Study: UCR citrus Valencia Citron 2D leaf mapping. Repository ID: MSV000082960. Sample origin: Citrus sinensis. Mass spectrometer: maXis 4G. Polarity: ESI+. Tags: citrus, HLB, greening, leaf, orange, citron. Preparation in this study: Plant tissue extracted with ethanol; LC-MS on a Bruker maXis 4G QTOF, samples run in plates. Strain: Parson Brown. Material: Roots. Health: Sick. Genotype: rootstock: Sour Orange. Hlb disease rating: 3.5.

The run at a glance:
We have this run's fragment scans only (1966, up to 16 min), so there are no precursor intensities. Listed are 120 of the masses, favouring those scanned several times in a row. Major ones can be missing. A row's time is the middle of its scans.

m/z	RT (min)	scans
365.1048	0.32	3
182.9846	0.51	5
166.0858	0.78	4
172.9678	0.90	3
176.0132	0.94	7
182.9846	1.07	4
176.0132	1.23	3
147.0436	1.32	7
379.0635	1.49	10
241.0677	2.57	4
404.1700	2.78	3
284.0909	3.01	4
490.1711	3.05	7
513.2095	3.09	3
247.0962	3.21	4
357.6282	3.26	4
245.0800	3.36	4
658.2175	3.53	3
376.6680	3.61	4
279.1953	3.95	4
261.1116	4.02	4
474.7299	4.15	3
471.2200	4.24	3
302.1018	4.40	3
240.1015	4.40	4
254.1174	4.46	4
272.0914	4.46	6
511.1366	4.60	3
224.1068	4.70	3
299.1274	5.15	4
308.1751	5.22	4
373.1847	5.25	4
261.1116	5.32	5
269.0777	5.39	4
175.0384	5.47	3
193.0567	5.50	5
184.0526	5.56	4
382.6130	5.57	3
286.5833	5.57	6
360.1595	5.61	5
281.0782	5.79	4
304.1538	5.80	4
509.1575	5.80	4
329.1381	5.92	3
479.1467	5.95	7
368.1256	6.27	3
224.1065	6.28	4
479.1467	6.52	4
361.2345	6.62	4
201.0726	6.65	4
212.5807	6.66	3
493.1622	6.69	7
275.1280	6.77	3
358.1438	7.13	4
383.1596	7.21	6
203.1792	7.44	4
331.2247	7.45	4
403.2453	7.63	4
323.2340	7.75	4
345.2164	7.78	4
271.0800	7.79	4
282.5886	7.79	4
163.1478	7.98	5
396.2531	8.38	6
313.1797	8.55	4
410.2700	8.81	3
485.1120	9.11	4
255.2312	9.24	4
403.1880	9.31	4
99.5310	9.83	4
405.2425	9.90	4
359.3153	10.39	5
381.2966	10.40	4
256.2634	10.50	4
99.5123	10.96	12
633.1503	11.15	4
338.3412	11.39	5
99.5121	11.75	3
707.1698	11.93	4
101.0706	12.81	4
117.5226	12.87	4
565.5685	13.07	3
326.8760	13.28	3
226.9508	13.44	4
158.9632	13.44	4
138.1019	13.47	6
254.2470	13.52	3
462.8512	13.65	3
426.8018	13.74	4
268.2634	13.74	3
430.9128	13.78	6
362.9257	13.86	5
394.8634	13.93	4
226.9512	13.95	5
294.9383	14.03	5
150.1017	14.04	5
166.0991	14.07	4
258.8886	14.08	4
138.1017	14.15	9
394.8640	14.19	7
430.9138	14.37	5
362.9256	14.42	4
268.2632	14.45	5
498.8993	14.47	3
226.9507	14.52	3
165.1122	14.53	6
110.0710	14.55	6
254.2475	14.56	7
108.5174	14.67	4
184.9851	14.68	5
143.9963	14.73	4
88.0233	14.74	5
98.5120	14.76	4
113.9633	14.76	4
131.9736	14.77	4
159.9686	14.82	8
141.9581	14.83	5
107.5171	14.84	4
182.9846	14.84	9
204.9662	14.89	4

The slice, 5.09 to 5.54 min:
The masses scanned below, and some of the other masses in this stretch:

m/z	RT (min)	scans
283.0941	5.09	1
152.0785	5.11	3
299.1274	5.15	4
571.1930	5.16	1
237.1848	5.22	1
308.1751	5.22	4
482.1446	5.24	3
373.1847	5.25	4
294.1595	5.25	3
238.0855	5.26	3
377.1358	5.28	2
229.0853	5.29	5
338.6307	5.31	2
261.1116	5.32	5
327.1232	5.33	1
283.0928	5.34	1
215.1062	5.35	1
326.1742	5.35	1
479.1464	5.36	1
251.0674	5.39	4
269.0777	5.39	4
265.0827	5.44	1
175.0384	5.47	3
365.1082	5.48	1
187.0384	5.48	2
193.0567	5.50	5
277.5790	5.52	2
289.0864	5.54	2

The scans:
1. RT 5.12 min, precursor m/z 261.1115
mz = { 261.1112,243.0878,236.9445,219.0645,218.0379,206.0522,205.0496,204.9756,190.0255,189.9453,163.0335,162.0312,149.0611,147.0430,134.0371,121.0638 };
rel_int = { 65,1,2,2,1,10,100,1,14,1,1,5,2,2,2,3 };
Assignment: Likely formula C15H16O4 ([M+H]+, ion C15H17O4+). Class: Coumarins and derivatives.
Peak assignments: m/z 205.0496 C11H9O4+ loss of C4H8 | m/z 261.1112 C15H17O4+ (precursor)

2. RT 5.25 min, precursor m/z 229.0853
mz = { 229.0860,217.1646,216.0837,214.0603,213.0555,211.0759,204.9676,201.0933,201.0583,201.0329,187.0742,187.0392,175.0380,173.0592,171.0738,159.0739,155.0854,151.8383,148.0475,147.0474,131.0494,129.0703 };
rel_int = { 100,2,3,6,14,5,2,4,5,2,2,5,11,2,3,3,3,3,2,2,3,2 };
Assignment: Likely formula C14H12O3 ([M+H]+, ion C14H13O3+).
Possible structures for C14H12O3 [M+H]+ (probability): Seselin, CC1(C)C=Cc2c(ccc3ccc(=O)oc23)O1: 0.18 | Xanthyletin, CC1(C)C=Cc2cc3ccc(=O)oc3cc2O1: 0.11 | something else: 0.71
Peak assignments: m/z 129.0703 C10H9+ | m/z 131.0494 C9H7O+ loss of C5H6O2 | m/z 155.0854 C12H11+ loss of C2H2O3 | m/z 173.0592 C11H9O2+ loss of C3H4O | m/z 175.0380 C10H7O3+ loss of C4H6 | m/z 187.0392 C11H7O3+ loss of C3H6 | m/z 187.0742 C12H11O2+ loss of C2H2O | m/z 211.0759 C14H11O2+ loss of H2O | m/z 213.0555 C13H9O3+ loss of CH4 | m/z 229.0860 C14H13O3+ (precursor)

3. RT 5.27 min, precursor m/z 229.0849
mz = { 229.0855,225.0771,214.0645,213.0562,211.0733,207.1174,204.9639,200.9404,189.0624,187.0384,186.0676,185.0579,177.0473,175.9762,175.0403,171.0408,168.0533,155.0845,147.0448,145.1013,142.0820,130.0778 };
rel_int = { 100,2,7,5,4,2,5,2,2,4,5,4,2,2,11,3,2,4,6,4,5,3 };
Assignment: Best ion formula, uncertain: C14H13O3+.
Possible structures for C14H12O3 [M+H]+ (probability): Seselin, CC1(C)C=Cc2c(ccc3ccc(=O)oc23)O1: 0.11 | 2-prop-1-en-2-yl-2,3-dihydrofuro[2,3-g]chromen-6-one, C=C(C)C1Cc2cc3oc(=O)ccc3cc2O1: 0.05 | Xanthyletin, CC1(C)C=Cc2cc3ccc(=O)oc3cc2O1: 0.03 | something else: 0.81
Peak assignments: m/z 145.1013 C11H13+ loss of C3O3 | m/z 147.0448 C9H7O2+ loss of C5H6O | m/z 155.0845 C12H11+ loss of C2H2O3 | m/z 175.0403 C10H7O3+ loss of C4H6 | m/z 185.0579 C12H9O2+ loss of C2H4O | m/z 187.0384 C11H7O3+ loss of C3H6 | m/z 211.0733 C14H11O2+ loss of H2O | m/z 213.0562 C13H9O3+ loss of CH4 | m/z 229.0855 C14H13O3+ (precursor)

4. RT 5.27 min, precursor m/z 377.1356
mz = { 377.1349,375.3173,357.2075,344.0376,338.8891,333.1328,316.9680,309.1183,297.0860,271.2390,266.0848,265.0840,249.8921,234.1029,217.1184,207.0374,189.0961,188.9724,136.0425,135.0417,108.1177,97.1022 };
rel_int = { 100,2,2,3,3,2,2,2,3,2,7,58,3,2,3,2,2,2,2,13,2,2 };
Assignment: Best ion formula, uncertain: C21H22NaO5+.
Peak assignments: m/z 135.0417 C6H8NaO2+ | m/z 377.1349 C21H22NaO5+ (precursor)

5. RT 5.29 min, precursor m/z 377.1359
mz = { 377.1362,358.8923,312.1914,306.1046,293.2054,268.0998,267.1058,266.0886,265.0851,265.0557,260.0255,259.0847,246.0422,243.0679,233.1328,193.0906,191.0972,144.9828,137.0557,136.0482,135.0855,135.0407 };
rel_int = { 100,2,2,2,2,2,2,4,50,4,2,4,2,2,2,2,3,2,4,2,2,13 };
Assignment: Best ion formula, uncertain: C21H22NaO5+.
Peak assignments: m/z 135.0407 C6H8NaO2+ | m/z 137.0557 C6H10NaO2+ | m/z 377.1362 C21H22NaO5+ (precursor)

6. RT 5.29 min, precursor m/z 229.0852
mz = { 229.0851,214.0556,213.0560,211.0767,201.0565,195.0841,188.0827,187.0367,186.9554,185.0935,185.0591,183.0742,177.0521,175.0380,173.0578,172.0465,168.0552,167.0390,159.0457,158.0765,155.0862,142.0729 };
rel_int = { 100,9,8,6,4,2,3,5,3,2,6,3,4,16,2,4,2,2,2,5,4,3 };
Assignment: Ion formula C14H13O3+; adduct and structure open.

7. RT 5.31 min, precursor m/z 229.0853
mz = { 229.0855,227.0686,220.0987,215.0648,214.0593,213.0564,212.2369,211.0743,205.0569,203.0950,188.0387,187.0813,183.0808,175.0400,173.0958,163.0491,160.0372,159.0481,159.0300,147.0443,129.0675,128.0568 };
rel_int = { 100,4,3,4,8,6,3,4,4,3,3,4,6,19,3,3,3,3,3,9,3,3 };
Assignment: Ion formula C14H13O3+; adduct and structure open.

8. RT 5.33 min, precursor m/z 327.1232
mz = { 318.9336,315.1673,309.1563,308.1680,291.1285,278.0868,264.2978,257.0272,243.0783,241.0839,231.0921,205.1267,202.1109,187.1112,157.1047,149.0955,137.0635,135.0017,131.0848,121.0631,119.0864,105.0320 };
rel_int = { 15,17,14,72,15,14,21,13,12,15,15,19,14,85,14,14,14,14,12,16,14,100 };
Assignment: Best ion formula, uncertain: C19H19O5+. Some main peaks are unassigned, so the spectrum may be mixed.

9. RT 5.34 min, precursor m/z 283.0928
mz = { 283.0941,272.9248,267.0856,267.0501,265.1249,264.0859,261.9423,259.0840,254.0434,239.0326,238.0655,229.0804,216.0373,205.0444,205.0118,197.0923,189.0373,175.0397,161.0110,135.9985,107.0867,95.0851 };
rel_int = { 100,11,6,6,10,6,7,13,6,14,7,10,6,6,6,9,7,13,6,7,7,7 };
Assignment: This mass peaks at the same time as that of scan 1, and together they fit one molecule, C15H16O4, as [M+H]+ there and [M+Na]+ here. That would make the ion C15H16NaO4+.

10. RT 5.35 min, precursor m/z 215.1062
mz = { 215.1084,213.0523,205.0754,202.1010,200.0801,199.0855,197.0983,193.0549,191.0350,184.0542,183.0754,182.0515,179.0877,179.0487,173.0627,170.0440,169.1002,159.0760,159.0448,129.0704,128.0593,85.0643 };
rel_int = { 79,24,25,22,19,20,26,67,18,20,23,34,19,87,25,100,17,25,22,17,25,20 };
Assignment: Ion formula C14H15O2+; adduct and structure open. This scan alone may not settle the call. Some main peaks are unassigned, so the spectrum may be mixed.

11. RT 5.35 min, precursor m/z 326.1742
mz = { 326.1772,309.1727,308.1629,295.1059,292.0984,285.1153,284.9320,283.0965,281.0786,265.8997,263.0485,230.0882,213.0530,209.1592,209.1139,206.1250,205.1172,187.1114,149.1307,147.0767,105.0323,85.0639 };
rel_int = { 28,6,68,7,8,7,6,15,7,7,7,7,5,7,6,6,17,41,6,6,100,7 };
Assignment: Likely formula C20H23NO3 ([M+H]+, ion C20H24NO3+).
Peak assignments: m/z 85.0639 C5H9O+ | m/z 105.0323 C7H5O+ | m/z 187.1114 C13H15O+ | m/z 213.0530 C13H9O3+ | m/z 308.1629 C20H22NO2+ loss of H2O | m/z 326.1772 C20H24NO3+ (precursor)

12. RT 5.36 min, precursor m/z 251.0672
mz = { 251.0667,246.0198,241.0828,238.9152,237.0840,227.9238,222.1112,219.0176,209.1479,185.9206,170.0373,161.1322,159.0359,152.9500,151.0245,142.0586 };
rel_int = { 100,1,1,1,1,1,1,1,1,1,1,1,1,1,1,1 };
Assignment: Ion formula C14H12NaO3+; adduct and structure open. Another ion of the same compound would help confirm this.

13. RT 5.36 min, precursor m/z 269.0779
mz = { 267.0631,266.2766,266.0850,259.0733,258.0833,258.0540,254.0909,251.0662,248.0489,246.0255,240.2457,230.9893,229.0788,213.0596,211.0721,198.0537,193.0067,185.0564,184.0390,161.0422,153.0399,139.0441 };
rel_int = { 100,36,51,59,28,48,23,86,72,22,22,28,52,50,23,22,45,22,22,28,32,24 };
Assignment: Best ion formula, uncertain: C14H14NaO4+. This scan alone may not settle the call. Some main peaks are unassigned, so the spectrum may be mixed.

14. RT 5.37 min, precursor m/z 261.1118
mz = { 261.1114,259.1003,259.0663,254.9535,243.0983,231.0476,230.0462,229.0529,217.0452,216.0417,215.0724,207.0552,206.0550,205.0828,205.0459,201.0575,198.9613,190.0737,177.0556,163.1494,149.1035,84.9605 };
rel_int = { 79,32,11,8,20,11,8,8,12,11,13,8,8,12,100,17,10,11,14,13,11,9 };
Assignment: Likely formula C15H16O4 ([M+H]+, ion C15H17O4+).

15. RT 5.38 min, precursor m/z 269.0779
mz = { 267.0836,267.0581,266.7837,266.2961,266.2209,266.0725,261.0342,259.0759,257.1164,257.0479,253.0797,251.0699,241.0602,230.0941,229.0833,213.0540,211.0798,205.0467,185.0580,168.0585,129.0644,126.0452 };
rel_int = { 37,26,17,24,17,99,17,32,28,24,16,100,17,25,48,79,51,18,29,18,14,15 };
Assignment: Best ion formula, uncertain: C14H14NaO4+. This scan alone may not settle the call. Some main peaks are unassigned, so the spectrum may be mixed.

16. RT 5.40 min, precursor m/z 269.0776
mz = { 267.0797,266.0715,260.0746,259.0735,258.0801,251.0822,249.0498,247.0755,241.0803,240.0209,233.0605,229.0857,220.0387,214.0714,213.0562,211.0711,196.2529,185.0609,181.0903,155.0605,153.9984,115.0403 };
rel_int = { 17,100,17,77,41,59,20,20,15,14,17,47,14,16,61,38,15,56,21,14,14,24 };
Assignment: Best ion formula, uncertain: C14H14NaO4+. This scan alone may not settle the call. Some main peaks are unassigned, so the spectrum may be mixed.

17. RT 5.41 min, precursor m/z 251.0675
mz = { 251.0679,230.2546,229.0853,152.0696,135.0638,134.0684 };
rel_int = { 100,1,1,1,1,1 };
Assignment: Ion formula C14H12NaO3+; adduct and structure open. Another ion of the same compound would help confirm this.

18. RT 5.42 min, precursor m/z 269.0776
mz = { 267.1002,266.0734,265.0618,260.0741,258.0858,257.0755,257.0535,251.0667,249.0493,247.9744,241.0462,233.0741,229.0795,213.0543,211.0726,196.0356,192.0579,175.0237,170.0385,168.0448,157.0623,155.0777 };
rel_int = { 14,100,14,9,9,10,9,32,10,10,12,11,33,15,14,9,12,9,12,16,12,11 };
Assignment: Ion formula C14H14NaO4+; adduct and structure open. This scan alone may not settle the call. Some main peaks are unassigned, so the spectrum may be mixed.

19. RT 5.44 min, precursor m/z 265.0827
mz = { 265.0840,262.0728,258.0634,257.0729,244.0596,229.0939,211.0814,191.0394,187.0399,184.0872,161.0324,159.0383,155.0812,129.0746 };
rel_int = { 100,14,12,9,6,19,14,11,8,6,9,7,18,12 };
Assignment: Best ion formula, uncertain: C15H14NaO3+. Another ion of the same compound would help confirm this.

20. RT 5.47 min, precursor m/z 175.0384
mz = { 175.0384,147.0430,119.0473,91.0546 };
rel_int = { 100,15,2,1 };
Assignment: Ion formula C10H7O3+; adduct and structure open.
Possible structures for C10H6O3 [M+H]+ (probability): 1-benzofuran-5,7-dicarbaldehyde, O=Cc1cc(C=O)c2occc2c1: 0.06 | 4-oxochromene-6-carbaldehyde, O=Cc1ccc2occc(=O)c2c1: 0.05 | something else: 0.89
Peak assignments: m/z 91.0546 C7H7+ loss of C3O3 | m/z 147.0430 C9H7O2+ loss of CO | m/z 175.0384 C10H7O3+ (precursor)

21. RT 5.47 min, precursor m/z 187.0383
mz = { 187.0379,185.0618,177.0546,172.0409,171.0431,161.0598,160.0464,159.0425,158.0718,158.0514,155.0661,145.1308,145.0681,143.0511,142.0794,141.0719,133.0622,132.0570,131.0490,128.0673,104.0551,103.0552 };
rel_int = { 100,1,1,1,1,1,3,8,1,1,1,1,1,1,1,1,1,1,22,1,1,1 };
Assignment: Likely formula C11H6O3 ([M+H]+, ion C11H7O3+). Class: Coumarins and derivatives. This scan alone may not settle the call.
Possible structures for C11H6O3 [M+H]+ (probability): angelicin, O=c1ccc2ccc3occc3c2o1: 0.18 | Pseudoisopsoralen, O=c1ccc2ccc3ccoc3c2o1: 0.09 | Psoralen, O=c1ccc2cc3ccoc3cc2o1: 0.07 | pyrano[3,2-b][1]benzofuran-2-one, O=c1ccc2oc3ccccc3c2o1: 0.07 | furo[2,3-f]chromen-9-one, O=c1ccoc2ccc3ccoc3c12: 0.06 | something else: 0.53
Peak assignments: m/z 131.0490 C9H7O+ loss of C2O2 | m/z 159.0425 C10H7O2+ loss of CO | m/z 187.0379 C11H7O3+ (precursor)

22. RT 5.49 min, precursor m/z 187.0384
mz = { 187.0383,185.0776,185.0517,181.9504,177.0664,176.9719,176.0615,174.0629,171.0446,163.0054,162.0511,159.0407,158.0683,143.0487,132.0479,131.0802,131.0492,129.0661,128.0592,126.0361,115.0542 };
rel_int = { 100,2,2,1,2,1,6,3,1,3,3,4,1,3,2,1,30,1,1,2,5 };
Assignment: Likely formula C11H6O3 ([M+H]+, ion C11H7O3+). Class: Coumarins and derivatives. This scan alone may not settle the call.
Peak assignments: m/z 115.0542 C9H7+ loss of C2O3 | m/z 131.0492 C9H7O+ loss of C2O2 | m/z 143.0487 C10H7O+ loss of CO2 | m/z 187.0383 C11H7O3+ (precursor)

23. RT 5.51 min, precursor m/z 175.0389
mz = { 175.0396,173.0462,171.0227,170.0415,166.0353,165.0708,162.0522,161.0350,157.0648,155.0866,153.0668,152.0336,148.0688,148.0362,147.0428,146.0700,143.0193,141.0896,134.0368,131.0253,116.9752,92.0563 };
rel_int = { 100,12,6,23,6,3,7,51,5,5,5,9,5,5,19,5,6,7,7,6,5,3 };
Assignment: Ion formula C10H7O3+; adduct and structure open. This scan alone may not settle the call.

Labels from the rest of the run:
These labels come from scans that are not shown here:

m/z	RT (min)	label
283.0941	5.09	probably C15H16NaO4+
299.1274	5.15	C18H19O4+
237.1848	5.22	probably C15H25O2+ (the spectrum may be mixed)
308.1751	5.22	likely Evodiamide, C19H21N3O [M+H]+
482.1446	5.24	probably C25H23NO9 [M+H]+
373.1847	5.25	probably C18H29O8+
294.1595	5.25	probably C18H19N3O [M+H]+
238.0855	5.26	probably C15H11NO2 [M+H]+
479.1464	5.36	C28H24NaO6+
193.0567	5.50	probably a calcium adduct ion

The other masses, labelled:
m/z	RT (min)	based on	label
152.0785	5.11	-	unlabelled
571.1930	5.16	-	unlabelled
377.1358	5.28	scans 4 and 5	tentatively C21H22NaO5+
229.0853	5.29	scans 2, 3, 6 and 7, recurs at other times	probably C14H12O3 [M+H]+ (perhaps background, or a peak's tail)
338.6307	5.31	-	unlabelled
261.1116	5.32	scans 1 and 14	probably C15H16O4 [M+H]+
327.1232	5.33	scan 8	tentatively C19H19O5+ (the spectrum may be mixed)
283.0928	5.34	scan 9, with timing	probably [M+Na]+ of the molecule that gives 261.1116 (C15H16O4)
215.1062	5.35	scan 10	probably C14H15O2+ (the spectrum may be mixed)
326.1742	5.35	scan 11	probably C20H23NO3 [M+H]+
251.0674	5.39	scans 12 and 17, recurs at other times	probably C14H12NaO3+ (perhaps background, or a peak's tail)
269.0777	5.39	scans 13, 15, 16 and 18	tentatively C14H14NaO4+ (the spectrum may be mixed)
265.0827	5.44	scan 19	tentatively C15H14NaO3+
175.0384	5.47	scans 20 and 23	C10H7O3+
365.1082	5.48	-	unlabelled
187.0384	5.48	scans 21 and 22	probably C11H6O3 [M+H]+
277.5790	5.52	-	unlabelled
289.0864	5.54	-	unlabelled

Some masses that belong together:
- At 5.32 min, 2 masses probably come from one molecule, C15H16O4: 261.1116 [M+H]+ and 283.0928 [M+Na]+.